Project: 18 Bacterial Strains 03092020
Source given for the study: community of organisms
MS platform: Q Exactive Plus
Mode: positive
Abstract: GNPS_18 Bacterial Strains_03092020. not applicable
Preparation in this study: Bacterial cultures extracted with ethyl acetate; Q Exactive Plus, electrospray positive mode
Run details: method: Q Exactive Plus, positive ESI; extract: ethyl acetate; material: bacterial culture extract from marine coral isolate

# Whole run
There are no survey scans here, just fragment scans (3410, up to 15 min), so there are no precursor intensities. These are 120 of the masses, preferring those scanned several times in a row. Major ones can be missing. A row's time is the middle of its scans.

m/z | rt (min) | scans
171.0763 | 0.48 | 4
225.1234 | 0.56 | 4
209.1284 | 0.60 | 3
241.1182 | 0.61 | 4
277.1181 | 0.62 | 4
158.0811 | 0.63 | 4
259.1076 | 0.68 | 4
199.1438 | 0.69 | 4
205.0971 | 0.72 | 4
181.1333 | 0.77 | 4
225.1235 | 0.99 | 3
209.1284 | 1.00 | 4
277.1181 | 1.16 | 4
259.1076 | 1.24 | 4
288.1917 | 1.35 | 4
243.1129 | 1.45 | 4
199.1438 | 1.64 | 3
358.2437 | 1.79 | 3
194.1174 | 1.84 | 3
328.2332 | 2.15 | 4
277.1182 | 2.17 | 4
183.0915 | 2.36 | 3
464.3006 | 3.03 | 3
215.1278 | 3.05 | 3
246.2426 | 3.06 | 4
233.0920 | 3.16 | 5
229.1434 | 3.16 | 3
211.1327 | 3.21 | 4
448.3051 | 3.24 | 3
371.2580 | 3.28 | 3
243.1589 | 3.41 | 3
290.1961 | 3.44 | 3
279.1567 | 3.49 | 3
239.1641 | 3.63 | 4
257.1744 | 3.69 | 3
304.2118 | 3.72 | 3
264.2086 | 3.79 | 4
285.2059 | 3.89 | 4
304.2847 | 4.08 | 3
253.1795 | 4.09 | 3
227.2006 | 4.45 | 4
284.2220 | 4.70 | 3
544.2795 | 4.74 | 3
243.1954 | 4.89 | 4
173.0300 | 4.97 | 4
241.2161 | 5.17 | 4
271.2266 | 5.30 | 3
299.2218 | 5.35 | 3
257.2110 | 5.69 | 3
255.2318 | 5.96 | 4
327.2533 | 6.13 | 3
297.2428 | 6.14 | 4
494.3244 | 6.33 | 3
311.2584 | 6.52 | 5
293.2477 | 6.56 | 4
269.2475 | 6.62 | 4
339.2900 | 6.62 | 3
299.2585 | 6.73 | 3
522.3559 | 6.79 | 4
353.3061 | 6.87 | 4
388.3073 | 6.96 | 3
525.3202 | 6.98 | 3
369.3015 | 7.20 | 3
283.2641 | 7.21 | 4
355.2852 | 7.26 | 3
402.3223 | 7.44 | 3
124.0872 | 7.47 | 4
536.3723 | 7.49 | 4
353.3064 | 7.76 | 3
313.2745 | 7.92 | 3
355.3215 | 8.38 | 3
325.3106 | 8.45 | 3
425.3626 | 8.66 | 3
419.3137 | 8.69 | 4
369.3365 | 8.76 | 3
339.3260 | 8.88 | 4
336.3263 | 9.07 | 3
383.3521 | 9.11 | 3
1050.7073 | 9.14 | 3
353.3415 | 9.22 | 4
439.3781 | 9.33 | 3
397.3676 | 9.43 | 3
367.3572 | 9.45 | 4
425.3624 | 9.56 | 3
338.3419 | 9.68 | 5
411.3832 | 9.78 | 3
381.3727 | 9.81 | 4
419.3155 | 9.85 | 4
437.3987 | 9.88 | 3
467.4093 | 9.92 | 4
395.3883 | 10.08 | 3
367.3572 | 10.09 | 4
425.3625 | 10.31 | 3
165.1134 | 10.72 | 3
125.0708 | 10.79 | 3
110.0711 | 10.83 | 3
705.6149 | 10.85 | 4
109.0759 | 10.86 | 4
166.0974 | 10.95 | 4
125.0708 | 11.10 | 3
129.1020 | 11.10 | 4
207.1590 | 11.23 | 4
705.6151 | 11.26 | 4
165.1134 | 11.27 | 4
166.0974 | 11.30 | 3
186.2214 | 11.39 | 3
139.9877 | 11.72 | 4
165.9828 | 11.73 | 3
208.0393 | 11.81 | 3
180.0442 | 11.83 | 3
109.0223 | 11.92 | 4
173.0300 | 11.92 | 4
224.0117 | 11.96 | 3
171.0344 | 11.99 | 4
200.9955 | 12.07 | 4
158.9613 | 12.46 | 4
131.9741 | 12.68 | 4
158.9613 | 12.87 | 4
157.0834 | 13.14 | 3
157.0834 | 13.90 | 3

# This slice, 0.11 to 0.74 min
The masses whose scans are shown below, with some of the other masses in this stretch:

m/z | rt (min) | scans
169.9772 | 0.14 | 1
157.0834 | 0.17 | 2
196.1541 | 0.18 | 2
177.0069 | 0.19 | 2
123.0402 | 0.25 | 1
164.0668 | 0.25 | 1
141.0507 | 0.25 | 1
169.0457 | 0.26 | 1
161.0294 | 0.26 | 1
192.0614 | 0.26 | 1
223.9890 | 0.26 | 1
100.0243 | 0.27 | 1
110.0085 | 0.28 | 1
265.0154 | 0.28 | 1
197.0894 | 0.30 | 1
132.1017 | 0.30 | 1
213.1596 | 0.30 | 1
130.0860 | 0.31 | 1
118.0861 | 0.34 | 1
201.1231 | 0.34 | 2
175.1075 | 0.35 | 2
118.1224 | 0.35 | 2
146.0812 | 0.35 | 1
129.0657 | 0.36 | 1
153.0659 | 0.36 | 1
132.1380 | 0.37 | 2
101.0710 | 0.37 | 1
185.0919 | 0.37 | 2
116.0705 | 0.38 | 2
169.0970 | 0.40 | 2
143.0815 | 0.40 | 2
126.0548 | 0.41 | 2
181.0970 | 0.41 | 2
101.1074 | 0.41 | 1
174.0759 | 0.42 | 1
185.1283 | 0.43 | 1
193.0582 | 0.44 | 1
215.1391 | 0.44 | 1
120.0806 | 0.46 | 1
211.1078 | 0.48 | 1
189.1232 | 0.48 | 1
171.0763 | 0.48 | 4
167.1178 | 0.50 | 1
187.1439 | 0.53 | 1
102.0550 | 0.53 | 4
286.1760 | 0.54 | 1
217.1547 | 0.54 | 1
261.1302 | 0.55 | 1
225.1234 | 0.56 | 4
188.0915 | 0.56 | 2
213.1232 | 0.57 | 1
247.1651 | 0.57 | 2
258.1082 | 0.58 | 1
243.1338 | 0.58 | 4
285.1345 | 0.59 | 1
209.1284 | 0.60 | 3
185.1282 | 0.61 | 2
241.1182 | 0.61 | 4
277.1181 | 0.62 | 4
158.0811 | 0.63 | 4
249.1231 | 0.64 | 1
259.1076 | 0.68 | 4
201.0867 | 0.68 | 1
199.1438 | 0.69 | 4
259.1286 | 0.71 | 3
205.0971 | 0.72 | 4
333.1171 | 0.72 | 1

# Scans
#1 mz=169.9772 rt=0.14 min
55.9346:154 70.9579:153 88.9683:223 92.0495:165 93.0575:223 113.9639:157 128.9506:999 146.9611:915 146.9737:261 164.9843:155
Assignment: Reads as inorganic or metal-containing ion. (p = 0.80)

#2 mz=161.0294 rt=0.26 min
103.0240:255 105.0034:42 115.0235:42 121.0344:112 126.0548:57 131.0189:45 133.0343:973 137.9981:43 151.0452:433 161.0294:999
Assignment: Reads as magnesium adduct ion (MgC4H9O5+). (p = 0.94)

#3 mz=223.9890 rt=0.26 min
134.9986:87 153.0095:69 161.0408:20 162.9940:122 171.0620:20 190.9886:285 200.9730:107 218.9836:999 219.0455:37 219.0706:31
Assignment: Reads as metal adduct ion. (p = 0.58)

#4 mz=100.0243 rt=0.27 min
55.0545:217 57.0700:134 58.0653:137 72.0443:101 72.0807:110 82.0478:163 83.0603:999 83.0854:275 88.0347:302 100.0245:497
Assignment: Formula: undetermined. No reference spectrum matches.

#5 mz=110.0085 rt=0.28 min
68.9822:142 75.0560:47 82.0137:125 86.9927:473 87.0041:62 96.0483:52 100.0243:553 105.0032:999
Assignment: Reads as magnesium adduct ion (MgC3H4NO2+). (p = 0.96)

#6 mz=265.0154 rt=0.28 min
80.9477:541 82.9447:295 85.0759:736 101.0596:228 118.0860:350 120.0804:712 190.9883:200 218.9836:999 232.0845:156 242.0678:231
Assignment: Formula: undetermined. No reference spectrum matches.

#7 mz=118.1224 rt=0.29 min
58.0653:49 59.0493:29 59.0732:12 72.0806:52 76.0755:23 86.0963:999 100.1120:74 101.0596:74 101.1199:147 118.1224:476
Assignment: Ion formula C6H16NO+; adduct and structure open. (p = 1.00).
Peak formulas, by exact mass: 118.1224 = C6H16NO+ precursor | 100.1120 = C6H14N+ (loss of H2O) | 86.0963 = C5H12N+ (loss of CH4O) | 72.0806 = C4H10N+ (loss of C2H6O) | 58.0653 = C3H8N+ (loss of C3H8O)
Chance of each structure for C6H15NO [M+H]+: N,N-diethylethanamine oxide, CC[N+]([O-])(CC)CC, p=0.11 | something else, p=0.89

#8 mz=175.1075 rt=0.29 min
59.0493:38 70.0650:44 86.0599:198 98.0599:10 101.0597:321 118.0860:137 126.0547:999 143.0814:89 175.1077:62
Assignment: Ion formula C7H15N2O3+; adduct and structure open. (p = 0.99).
Peak formulas, by exact mass: 175.1077 = C7H15N2O3+ precursor | 143.0814 = C6H11N2O2+ (loss of CH4O) | 126.0547 = C6H8NO2+ | 118.0860 = C5H12NO2+ (loss of C2H3NO) | 101.0597 = C5H9O2+ (loss of C2H6N2O) | 86.0599 = C4H8NO+ (loss of C3H7NO2) | 70.0650 = C4H8N+

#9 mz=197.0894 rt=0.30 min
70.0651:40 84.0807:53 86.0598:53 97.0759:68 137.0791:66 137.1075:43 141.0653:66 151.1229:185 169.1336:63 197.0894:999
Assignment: Ion formula C7H14N2NaO3+; adduct and structure open. This ion alone may not settle the call.

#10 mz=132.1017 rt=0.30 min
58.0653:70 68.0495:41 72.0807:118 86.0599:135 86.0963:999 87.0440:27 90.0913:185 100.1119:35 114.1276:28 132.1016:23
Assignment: [M+H]+ of C6H13NO2; a weak lead is Leucine, CC(C)CC(N)C(=O)O or something close to it. (p = 0.52). Class: Carboxylic acids and derivatives.
Peak formulas, by exact mass: 132.1016 = C6H14NO2+ precursor | 90.0913 = C4H12NO+ (loss of C2H2O) | 86.0963 = C5H12N+ (loss of CH2O2) | 86.0599 = C4H8NO+ (loss of C2H6O) | 72.0807 = C4H10N+ (loss of C2H4O2) | 68.0495 = C4H6N+ | 58.0653 = C3H8N+ (loss of C3H6O2)

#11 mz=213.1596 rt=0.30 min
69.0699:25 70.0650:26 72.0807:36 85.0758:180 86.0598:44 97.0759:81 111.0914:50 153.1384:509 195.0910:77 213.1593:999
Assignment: Ion C11H21N2O2+, likely [M+H]+ of C11H20N2O2; structure open. (p = 0.74). Class: Carboxylic acids and derivatives.
Peak formulas, by exact mass: 213.1593 = C11H21N2O2+ precursor | 153.1384 = C9H17N2+ (loss of C2H4O2) | 111.0914 = C6H11N2+ | 97.0759 = C5H9N2+ | 86.0598 = C4H8NO+ | 85.0758 = C4H9N2+ | 72.0807 = C4H10N+ | 70.0650 = C4H8N+ | 69.0699 = C5H9+
Chance of each structure for C11H20N2O2 [M+H]+: COC(=O)C(CC(C)C)NC1=NCCC1, p=0.28 | methyl 2-(2-iminopyrrolidin-1-yl)-4-methylpentanoate, COC(=O)C(CC(C)C)N1CCCC1=N, p=0.06 | something else, p=0.66

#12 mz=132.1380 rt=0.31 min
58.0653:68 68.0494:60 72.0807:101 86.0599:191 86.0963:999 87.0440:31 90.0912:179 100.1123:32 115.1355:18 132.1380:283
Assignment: Ion C7H18NO+, likely [M+H]+ of C7H17NO; structure open. (p = 0.77). Class: Organonitrogen compounds.
Peak formulas, by exact mass: 132.1380 = C7H18NO+ precursor | 90.0912 = C4H12NO+ (loss of C3H6) | 86.0963 = C5H12N+ (loss of C2H6O) | 72.0807 = C4H10N+ (loss of C3H8O) | 58.0653 = C3H8N+ (loss of C4H10O)
Chance of each structure for C7H17NO [M+H]+: N-methyl-N-propylpropan-1-amine oxide, CCC[N+](C)([O-])CCC (in silico), p=0.13 | something else, p=0.87

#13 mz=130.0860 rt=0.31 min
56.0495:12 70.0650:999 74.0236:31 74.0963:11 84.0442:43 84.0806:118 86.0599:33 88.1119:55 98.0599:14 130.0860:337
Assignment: Ion C6H12NO2+, likely [M+H]+ of C6H11NO2; structure open. (p = 0.86).
Peak formulas, by exact mass: 130.0860 = C6H12NO2+ precursor | 84.0806 = C5H10N+ (loss of CH2O2) | 84.0442 = C4H6NO+ (loss of C2H6O) | 70.0650 = C4H8N+ (loss of C2H4O2)

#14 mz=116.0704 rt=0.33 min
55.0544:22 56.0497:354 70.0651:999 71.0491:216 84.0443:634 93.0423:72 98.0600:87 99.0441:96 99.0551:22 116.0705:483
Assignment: Ion formula C5H10NO2+; adduct and structure open. (p = 1.00). Class: Carboxylic acids and derivatives.
Peak formulas, by exact mass: 116.0705 = C5H10NO2+ precursor | 99.0441 = C5H7O2+ (loss of NH3) | 98.0600 = C5H8NO+ (loss of H2O) | 84.0443 = C4H6NO+ (loss of CH4O) | 71.0491 = C4H7O+ (loss of CH3NO) | 70.0651 = C4H8N+ (loss of CH2O2) | 56.0497 = C3H6N+ (loss of C2H4O2)

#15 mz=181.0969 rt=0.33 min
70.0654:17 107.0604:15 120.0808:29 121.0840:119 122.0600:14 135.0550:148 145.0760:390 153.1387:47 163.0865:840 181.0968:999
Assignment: Ion formula C9H13N2O2+; adduct and structure open. (p = 0.99).
Peak formulas, by exact mass: 181.0968 = C9H13N2O2+ precursor | 163.0865 = C9H11N2O+ (loss of H2O) | 145.0760 = C9H9N2+ (loss of 2 H2O) | 135.0550 = C7H7N2O+ (loss of C2H6O)

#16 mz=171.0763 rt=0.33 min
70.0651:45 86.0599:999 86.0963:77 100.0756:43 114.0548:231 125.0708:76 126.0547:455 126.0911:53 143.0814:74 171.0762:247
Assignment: Ion formula C7H11N2O3+; adduct and structure open. (p = 0.97).
Peak formulas, by exact mass: 171.0762 = C7H11N2O3+ precursor | 143.0814 = C6H11N2O2+ (loss of CO) | 126.0547 = C6H8NO2+ (loss of CH3NO) | 125.0708 = C6H9N2O+ (loss of CH2O2) | 114.0548 = C5H8NO2+ (loss of C2H3NO) | 100.0756 = C5H10NO+ (loss of C2HNO2) | 86.0599 = C4H8NO+ (loss of C3H3NO2) | 70.0651 = C4H8N+

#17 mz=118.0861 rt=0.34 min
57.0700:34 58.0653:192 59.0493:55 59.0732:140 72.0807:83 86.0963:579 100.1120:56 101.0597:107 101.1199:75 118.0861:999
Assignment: Ion formula C5H12NO2+; adduct and structure open.

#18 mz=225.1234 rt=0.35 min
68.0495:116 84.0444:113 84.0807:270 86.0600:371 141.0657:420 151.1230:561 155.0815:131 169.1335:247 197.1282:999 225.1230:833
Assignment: Ion formula C11H17N2O3+; adduct and structure open. (p = 1.00). Class: Carboxylic acids and derivatives.
Peak formulas, by exact mass: 225.1230 = C11H17N2O3+ precursor | 197.1282 = C10H17N2O2+ (loss of CO) | 169.1335 = C9H17N2O+ (loss of C2O2) | 155.0815 = C7H11N2O2+ (loss of C4H6O) | 151.1230 = C9H15N2+ (loss of C2H2O3) | 141.0657 = C6H9N2O2+ (loss of C5H8O) | 86.0600 = C4H8NO+ | 84.0807 = C5H10N+ | 84.0444 = C4H6NO+ | 68.0495 = C4H6N+

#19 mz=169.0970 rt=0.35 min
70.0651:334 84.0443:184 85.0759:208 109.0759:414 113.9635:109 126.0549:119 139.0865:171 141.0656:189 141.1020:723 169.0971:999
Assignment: Ion formula C8H13N2O2+; adduct and structure open. (p = 1.00).
Peak formulas, by exact mass: 169.0971 = C8H13N2O2+ precursor | 141.1020 = C7H13N2O+ (loss of CO) | 141.0656 = C6H9N2O2+ (loss of C2H4) | 139.0865 = C7H11N2O+ (loss of CH2O) | 126.0549 = C6H8NO2+ (loss of C2H5N) | 109.0759 = C6H9N2+ (loss of C2H4O2) | 85.0759 = C4H9N2+ (loss of C4H4O2) | 84.0443 = C4H6NO+ (loss of C4H7NO) | 70.0651 = C4H8N+ (loss of C4H5NO2)

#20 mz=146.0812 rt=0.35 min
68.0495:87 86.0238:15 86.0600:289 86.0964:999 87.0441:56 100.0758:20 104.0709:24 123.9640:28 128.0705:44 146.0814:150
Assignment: Ion C6H12NO3+, likely [M+H]+ of C6H11NO3; structure open. (p = 1.00).
Peak formulas, by exact mass: 146.0814 = C6H12NO3+ precursor | 128.0705 = C6H10NO2+ (loss of H2O) | 87.0441 = C4H7O2+ (loss of C2H5NO) | 86.0600 = C4H8NO+ (loss of C2H4O2) | 68.0495 = C4H6N+ (loss of C2H6O3)

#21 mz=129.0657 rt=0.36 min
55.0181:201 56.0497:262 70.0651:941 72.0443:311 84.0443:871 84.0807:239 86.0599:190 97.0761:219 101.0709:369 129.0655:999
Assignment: Ion formula C5H9N2O2+; adduct and structure open. (p = 1.00).
Peak formulas, by exact mass: 129.0655 = C5H9N2O2+ precursor | 101.0709 = C4H9N2O+ (loss of CO) | 86.0599 = C4H8NO+ (loss of HNCO) | 84.0443 = C4H6NO+ (loss of CH3NO) | 72.0443 = C3H6NO+ (loss of C2H3NO) | 70.0651 = C4H8N+ (loss of CHNO2) | 56.0497 = C3H6N+ (loss of C2H3NO2) | 55.0181 = C3H3O+ (loss of C2H6N2O)

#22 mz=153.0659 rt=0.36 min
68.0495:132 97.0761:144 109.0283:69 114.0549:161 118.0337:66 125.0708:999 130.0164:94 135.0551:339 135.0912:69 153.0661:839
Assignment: Ion formula C7H9N2O2+; adduct and structure open. (p = 1.00).
Peak formulas, by exact mass: 153.0661 = C7H9N2O2+ precursor | 135.0551 = C7H7N2O+ (loss of H2O) | 125.0708 = C6H9N2O+ (loss of CO) | 114.0549 = C5H8NO2+ (loss of C2HN) | 109.0283 = C6H5O2+ (loss of CH4N2) | 97.0761 = C5H9N2+ (loss of C2O2) | 68.0495 = C4H6N+ (loss of C3H3NO2)

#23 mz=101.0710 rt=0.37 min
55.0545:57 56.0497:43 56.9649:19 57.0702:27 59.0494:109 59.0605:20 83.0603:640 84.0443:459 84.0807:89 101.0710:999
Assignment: Ion formula C4H9N2O+; adduct and structure open. (p = 1.00).
Peak formulas, by exact mass: 101.0710 = C4H9N2O+ precursor | 84.0443 = C4H6NO+ (loss of NH3) | 83.0603 = C4H7N2+ (loss of H2O) | 59.0494 = C3H7O+ (loss of CH2N2) | 56.0497 = C3H6N+ (loss of CH3NO)

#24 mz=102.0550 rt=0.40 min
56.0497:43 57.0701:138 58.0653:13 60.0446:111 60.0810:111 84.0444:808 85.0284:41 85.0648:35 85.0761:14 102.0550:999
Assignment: Ion formula C4H8NO2+; adduct and structure open. (p = 1.00).
Peak formulas, by exact mass: 102.0550 = C4H8NO2+ precursor | 85.0284 = C4H5O2+ (loss of NH3) | 84.0444 = C4H6NO+ (loss of H2O) | 60.0446 = C2H6NO+ (loss of C2H2O) | 56.0497 = C3H6N+ (loss of CH2O2)

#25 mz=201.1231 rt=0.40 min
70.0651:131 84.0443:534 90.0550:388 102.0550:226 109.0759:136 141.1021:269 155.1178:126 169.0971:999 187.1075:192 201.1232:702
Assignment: Best ion formula, uncertain: C9H17N2O3+. (p = 0.69).
Peak formulas, by exact mass: 201.1232 = C9H17N2O3+ precursor | 187.1075 = C8H15N2O3+ (loss of CH2) | 169.0971 = C8H13N2O2+ (loss of CH4O) | 155.1178 = C8H15N2O+ (loss of CH2O2) | 141.1021 = C7H13N2O+ (loss of C2H4O2) | 109.0759 = C6H9N2+ (loss of C3H8O3) | 102.0550 = C4H8NO2+ (loss of C5H9NO) | 90.0550 = C3H8NO2+ | 84.0443 = C4H6NO+ | 70.0651 = C4H8N+

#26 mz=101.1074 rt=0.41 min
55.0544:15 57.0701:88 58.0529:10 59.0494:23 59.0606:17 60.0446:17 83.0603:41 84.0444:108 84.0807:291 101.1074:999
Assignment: Ion C5H13N2+, likely [M+H]+ of C5H12N2; structure open. (p = 0.99). Class: Organonitrogen compounds.
Peak formulas, by exact mass: 101.1074 = C5H13N2+ precursor | 84.0807 = C5H10N+ (loss of NH3) | 59.0606 = C2H7N2+ (loss of C3H6) | 57.0701 = C4H9+ (loss of CH4N2) | 55.0544 = C4H7+ (loss of CH6N2)
Chance of each structure for C5H12N2 [M+H]+: 3-methylbutanimidamide, CC(C)CC(=N)N, p=0.06 | pentanimidamide, CCCCC(=N)N, p=0.06 | something else, p=0.88

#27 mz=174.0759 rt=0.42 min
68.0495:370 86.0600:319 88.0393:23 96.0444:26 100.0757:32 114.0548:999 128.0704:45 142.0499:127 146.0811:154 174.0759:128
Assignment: Ion formula C7H12NO4+; adduct and structure open. (p = 1.00). Class: Carboxylic acids and derivatives.
Peak formulas, by exact mass: 174.0759 = C7H12NO4+ precursor | 146.0811 = C6H12NO3+ (loss of CO) | 142.0499 = C6H8NO3+ (loss of CH4O) | 128.0704 = C6H10NO2+ (loss of CH2O2) | 114.0548 = C5H8NO2+ (loss of C2H4O2) | 86.0600 = C4H8NO+ (loss of C3H4O3) | 68.0495 = C4H6N+

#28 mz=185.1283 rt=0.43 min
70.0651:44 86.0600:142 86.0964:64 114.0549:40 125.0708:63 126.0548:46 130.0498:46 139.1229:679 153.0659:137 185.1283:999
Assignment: Best ion formula, uncertain: C9H17N2O2+. (p = 0.87).
Peak formulas, by exact mass: 185.1283 = C9H17N2O2+ precursor | 139.1229 = C8H15N2+ (loss of CH2O2) | 126.0548 = C6H8NO2+ (loss of C3H9N) | 125.0708 = C6H9N2O+ (loss of C3H8O) | 114.0549 = C5H8NO2+ (loss of C4H9N) | 86.0964 = C5H12N+ (loss of C4H5NO2) | 86.0600 = C4H8NO+ (loss of C5H9NO) | 70.0651 = C4H8N+

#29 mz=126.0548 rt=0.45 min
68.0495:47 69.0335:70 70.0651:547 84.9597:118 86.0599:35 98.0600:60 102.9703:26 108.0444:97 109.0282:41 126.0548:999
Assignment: Ion formula C6H8NO2+; adduct and structure open. (p = 0.95).
Peak formulas, by exact mass: 126.0548 = C6H8NO2+ precursor | 109.0282 = C6H5O2+ (loss of NH3) | 108.0444 = C6H6NO+ (loss of H2O) | 98.0600 = C5H8NO+ (loss of CO) | 70.0651 = C4H8N+ (loss of C2O2) | 69.0335 = C4H5O+ (loss of C2H3NO) | 68.0495 = C4H6N+ (loss of C2H2O2)

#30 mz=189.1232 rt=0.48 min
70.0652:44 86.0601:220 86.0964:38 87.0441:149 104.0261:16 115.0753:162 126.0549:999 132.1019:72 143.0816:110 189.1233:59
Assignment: Ion C8H17N2O3+, likely [M+H]+ of C8H16N2O3; structure open. (p = 0.77). Class: Carboxylic acids and derivatives.
Peak formulas, by exact mass: 189.1233 = C8H17N2O3+ precursor | 143.0816 = C6H11N2O2+ (loss of C2H6O) | 132.1019 = C6H14NO2+ (loss of C2H3NO) | 126.0549 = C6H8NO2+ | 115.0753 = C6H11O2+ (loss of C2H6N2O) | 87.0441 = C4H7O2+ | 86.0601 = C4H8NO+ | 70.0652 = C4H8N+

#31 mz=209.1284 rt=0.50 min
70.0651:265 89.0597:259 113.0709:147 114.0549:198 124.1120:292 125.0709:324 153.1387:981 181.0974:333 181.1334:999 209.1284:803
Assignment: Ion formula C11H17N2O2+; adduct and structure open. (p = 0.93).
Peak formulas, by exact mass: 209.1284 = C11H17N2O2+ precursor | 181.1334 = C10H17N2O+ (loss of CO) | 181.0974 = C9H13N2O2+ (loss of C2H4) | 153.1387 = C9H17N2+ (loss of C2O2) | 125.0709 = C6H9N2O+ (loss of C5H8O) | 124.1120 = C8H14N+ (loss of C3H3NO2) | 114.0549 = C5H8NO2+ (loss of C6H9N) | 113.0709 = C5H9N2O+ (loss of C6H8O) | 70.0651 = C4H8N+

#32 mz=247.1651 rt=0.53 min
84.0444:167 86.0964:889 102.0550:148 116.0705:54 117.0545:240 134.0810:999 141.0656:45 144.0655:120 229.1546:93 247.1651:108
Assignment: Ion C11H23N2O4+, likely [M+H]+ of C11H22N2O4; structure open. (p = 1.00). Class: Carboxylic acids and derivatives.
Peak formulas, by exact mass: 247.1651 = C11H23N2O4+ precursor | 229.1546 = C11H21N2O3+ (loss of H2O) | 144.0655 = C6H10NO3+ | 134.0810 = C5H12NO3+ | 117.0545 = C5H9O3+ | 116.0705 = C5H10NO2+ | 102.0550 = C4H8NO2+ | 86.0964 = C5H12N+ | 84.0444 = C4H6NO+
Chance of each structure for C11H22N2O4 [M+H]+: 4-[(2-amino-4-methylpentanoyl)amino]-3-methoxybutanoic acid, COC(CNC(=O)C(N)CC(C)C)CC(=O)O, p=0.11 | COC(=O)CC(O)CNC(=O)C(N)CC(C)C (in silico), p=0.04 | something else, p=0.85

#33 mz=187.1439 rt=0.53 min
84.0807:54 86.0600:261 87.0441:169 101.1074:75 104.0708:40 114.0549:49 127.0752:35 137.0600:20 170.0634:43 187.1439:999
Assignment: Best ion formula, uncertain: C9H19N2O2+. (p = 0.70).
Peak formulas, by exact mass: 187.1439 = C9H19N2O2+ precursor | 127.0752 = C7H11O2+ (loss of C2H8N2) | 114.0549 = C5H8NO2+ (loss of C4H11N) | 104.0708 = C4H10NO2+ (loss of C5H9N) | 101.1074 = C5H13N2+ (loss of C4H6O2) | 87.0441 = C4H7O2+ | 86.0600 = C4H8NO+ | 84.0807 = C5H10N+

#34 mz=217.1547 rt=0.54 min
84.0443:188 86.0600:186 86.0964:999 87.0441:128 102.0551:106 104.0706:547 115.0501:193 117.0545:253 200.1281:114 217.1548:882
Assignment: Ion C10H21N2O3+, likely [M+H]+ of C10H20N2O3; structure open. (p = 0.99). Class: Carboxylic acids and derivatives.
Peak formulas, by exact mass: 217.1548 = C10H21N2O3+ precursor | 200.1281 = C10H18NO3+ (loss of NH3) | 117.0545 = C5H9O3+ | 115.0501 = C4H7N2O2+ | 104.0706 = C4H10NO2+ | 102.0551 = C4H8NO2+ | 87.0441 = C4H7O2+ | 86.0964 = C5H12N+ | 86.0600 = C4H8NO+ | 84.0443 = C4H6NO+
Chance of each structure for C10H20N2O3 [M+H]+: 4-[[(2S)-2-amino-4-methylpentanoyl]amino]butanoic acid, CC(C)CC(N)C(=O)NCCCC(=O)O (in silico), p=0.14 | something else, p=0.86

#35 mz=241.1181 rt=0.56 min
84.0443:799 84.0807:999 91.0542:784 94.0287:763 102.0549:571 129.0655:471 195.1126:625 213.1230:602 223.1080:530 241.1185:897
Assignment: Ion formula C11H17N2O4+; adduct and structure open. (p = 0.99). Class: Carboxylic acids and derivatives.
Peak formulas, by exact mass: 241.1185 = C11H17N2O4+ precursor | 223.1080 = C11H15N2O3+ (loss of H2O) | 213.1230 = C10H17N2O3+ (loss of CO) | 195.1126 = C10H15N2O2+ (loss of CH2O2) | 129.0655 = C5H9N2O2+ | 102.0549 = C4H8NO2+ | 94.0287 = C5H4NO+ | 91.0542 = C7H7+ | 84.0807 = C5H10N+ | 84.0443 = C4H6NO+

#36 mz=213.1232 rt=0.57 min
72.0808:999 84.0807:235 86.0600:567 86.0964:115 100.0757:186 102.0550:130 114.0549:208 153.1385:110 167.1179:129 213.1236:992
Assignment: Ion formula C10H17N2O3+; adduct and structure open. (p = 1.00). Class: Carboxylic acids and derivatives.
Peak formulas, by exact mass: 213.1236 = C10H17N2O3+ precursor | 167.1179 = C9H15N2O+ (loss of CH2O2) | 114.0549 = C5H8NO2+ (loss of C5H9NO) | 102.0550 = C4H8NO2+ | 100.0757 = C5H10NO+ | 86.0964 = C5H12N+ | 86.0600 = C4H8NO+ | 84.0807 = C5H10N+ | 72.0808 = C4H10N+

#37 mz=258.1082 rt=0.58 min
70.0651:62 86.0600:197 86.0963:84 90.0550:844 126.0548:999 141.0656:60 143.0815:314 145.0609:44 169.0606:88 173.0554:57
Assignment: Ion C10H16N3O5+, likely [M+H]+ of C10H15N3O5; structure open. (p = 0.82).
Peak formulas, by exact mass: 173.0554 = C6H9N2O4+ (loss of C4H7NO) | 169.0606 = C7H9N2O3+ (loss of C3H7NO2) | 145.0609 = C5H9N2O3+ | 143.0815 = C6H11N2O2+ | 141.0656 = C6H9N2O2+ | 126.0548 = C6H8NO2+ | 90.0550 = C3H8NO2+ | 86.0963 = C5H12N+ | 86.0600 = C4H8NO+ | 70.0651 = C4H8N+

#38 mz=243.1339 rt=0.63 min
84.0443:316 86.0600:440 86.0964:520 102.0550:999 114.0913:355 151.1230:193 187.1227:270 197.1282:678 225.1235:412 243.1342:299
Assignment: Ion C11H19N2O4+, likely [M+H]+ of C11H18N2O4; structure open. (p = 0.80). Class: Carboxylic acids and derivatives.
Peak formulas, by exact mass: 243.1342 = C11H19N2O4+ precursor | 225.1235 = C11H17N2O3+ (loss of H2O) | 197.1282 = C10H17N2O2+ (loss of CH2O2) | 151.1230 = C9H15N2+ (loss of C2H4O4) | 114.0913 = C6H12NO+ | 102.0550 = C4H8NO2+ | 86.0964 = C5H12N+ | 86.0600 = C4H8NO+ | 84.0443 = C4H6NO+

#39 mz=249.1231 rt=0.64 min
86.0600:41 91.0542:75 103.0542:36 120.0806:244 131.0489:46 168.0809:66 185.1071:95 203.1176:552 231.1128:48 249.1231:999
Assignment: Ion C13H17N2O3+, likely [M+H]+ of C13H16N2O3; structure open. (p = 0.82). Class: Carboxylic acids and derivatives.
Peak formulas, by exact mass: 249.1231 = C13H17N2O3+ precursor | 231.1128 = C13H15N2O2+ (loss of H2O) | 203.1176 = C12H15N2O+ (loss of CH2O2) | 185.1071 = C12H13N2+ (loss of CH2O2 + H2O) | 168.0809 = C12H10N+ | 131.0489 = C9H7O+ | 120.0806 = C8H10N+ | 103.0542 = C8H7+ | 91.0542 = C7H7+ | 86.0600 = C4H8NO+

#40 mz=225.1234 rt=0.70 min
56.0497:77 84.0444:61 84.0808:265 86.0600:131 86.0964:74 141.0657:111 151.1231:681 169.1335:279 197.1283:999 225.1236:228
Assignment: Ion formula C11H17N2O3+; adduct and structure open. (p = 1.00). Class: Carboxylic acids and derivatives.
Peak formulas, by exact mass: 225.1236 = C11H17N2O3+ precursor | 197.1283 = C10H17N2O2+ (loss of CO) | 169.1335 = C9H17N2O+ (loss of C2O2) | 151.1231 = C9H15N2+ (loss of C2H2O3) | 141.0657 = C6H9N2O2+ (loss of C5H8O) | 86.0964 = C5H12N+ | 86.0600 = C4H8NO+ | 84.0808 = C5H10N+ | 84.0444 = C4H6NO+ | 56.0497 = C3H6N+

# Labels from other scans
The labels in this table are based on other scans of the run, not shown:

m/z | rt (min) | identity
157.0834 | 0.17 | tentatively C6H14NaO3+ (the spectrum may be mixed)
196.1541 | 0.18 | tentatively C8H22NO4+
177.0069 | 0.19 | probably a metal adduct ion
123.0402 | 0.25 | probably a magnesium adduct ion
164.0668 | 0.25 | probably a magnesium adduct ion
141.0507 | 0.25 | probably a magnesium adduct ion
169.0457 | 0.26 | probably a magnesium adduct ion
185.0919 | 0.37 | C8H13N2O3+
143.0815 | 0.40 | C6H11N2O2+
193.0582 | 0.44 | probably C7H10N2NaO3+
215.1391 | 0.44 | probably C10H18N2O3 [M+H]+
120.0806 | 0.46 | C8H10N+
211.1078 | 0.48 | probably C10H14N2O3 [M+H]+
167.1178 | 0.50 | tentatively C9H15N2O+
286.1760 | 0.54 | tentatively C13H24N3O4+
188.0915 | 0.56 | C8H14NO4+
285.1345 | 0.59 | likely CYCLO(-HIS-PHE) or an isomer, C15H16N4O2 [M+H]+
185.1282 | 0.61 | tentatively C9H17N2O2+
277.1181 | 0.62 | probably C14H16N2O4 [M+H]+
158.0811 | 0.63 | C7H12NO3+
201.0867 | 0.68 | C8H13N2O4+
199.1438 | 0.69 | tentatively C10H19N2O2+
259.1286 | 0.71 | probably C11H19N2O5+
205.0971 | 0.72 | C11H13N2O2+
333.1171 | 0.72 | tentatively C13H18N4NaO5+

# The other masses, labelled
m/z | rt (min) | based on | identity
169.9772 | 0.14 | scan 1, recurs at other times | probably an inorganic or metal-containing ion (perhaps background, or a peak's tail)
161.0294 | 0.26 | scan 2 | probably a magnesium adduct ion
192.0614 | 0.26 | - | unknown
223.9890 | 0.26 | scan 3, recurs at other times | probably a metal adduct ion (perhaps background, or a peak's tail)
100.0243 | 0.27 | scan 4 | unknown
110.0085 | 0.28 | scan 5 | probably a magnesium adduct ion
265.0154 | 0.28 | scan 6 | unknown
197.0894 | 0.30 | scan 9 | probably C7H14N2NaO3+
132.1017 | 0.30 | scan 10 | tentatively Leucine or an isomer, C6H13NO2 [M+H]+
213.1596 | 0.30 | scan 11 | probably C11H20N2O2 [M+H]+
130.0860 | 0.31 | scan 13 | probably C6H11NO2 [M+H]+
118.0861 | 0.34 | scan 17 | probably C5H12NO2+
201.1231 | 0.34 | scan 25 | tentatively C9H17N2O3+
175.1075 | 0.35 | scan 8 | C7H15N2O3+
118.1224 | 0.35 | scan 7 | C6H16NO+
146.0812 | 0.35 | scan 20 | probably C6H11NO3 [M+H]+
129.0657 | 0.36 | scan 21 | C5H9N2O2+
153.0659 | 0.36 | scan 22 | C7H9N2O2+
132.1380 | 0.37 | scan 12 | probably C7H17NO [M+H]+
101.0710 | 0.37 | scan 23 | C4H9N2O+
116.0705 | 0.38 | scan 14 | C5H10NO2+
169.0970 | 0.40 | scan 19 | C8H13N2O2+
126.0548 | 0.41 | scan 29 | C6H8NO2+
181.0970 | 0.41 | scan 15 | C9H13N2O2+
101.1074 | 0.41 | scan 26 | probably C5H12N2 [M+H]+
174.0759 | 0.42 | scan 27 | C7H12NO4+
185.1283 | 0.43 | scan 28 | tentatively C9H17N2O2+
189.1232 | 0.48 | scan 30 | probably C8H16N2O3 [M+H]+
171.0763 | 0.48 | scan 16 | C7H11N2O3+
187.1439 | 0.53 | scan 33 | tentatively C9H19N2O2+
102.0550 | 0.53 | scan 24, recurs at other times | C4H8NO2+ (perhaps background, or a peak's tail)
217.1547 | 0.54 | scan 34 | probably C10H20N2O3 [M+H]+
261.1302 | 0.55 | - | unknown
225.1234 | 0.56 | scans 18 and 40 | C11H17N2O3+
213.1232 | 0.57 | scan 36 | C10H17N2O3+
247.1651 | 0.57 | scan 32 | probably C11H22N2O4 [M+H]+
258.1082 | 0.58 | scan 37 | probably C10H15N3O5 [M+H]+
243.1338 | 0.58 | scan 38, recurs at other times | probably C11H18N2O4 [M+H]+ (perhaps background, or a peak's tail)
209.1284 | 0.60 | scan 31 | C11H17N2O2+
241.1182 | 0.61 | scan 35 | C11H17N2O4+
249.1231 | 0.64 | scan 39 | probably C13H16N2O3 [M+H]+
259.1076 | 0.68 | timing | probably [M+H-H2O]+ of the molecule that gives 277.1181 (C14H16N2O4)

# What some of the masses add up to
- At 0.62 min, 2 masses probably come from one molecule, C14H16N2O4: 277.1181 [M+H]+ and 259.1076 [M+H-H2O]+.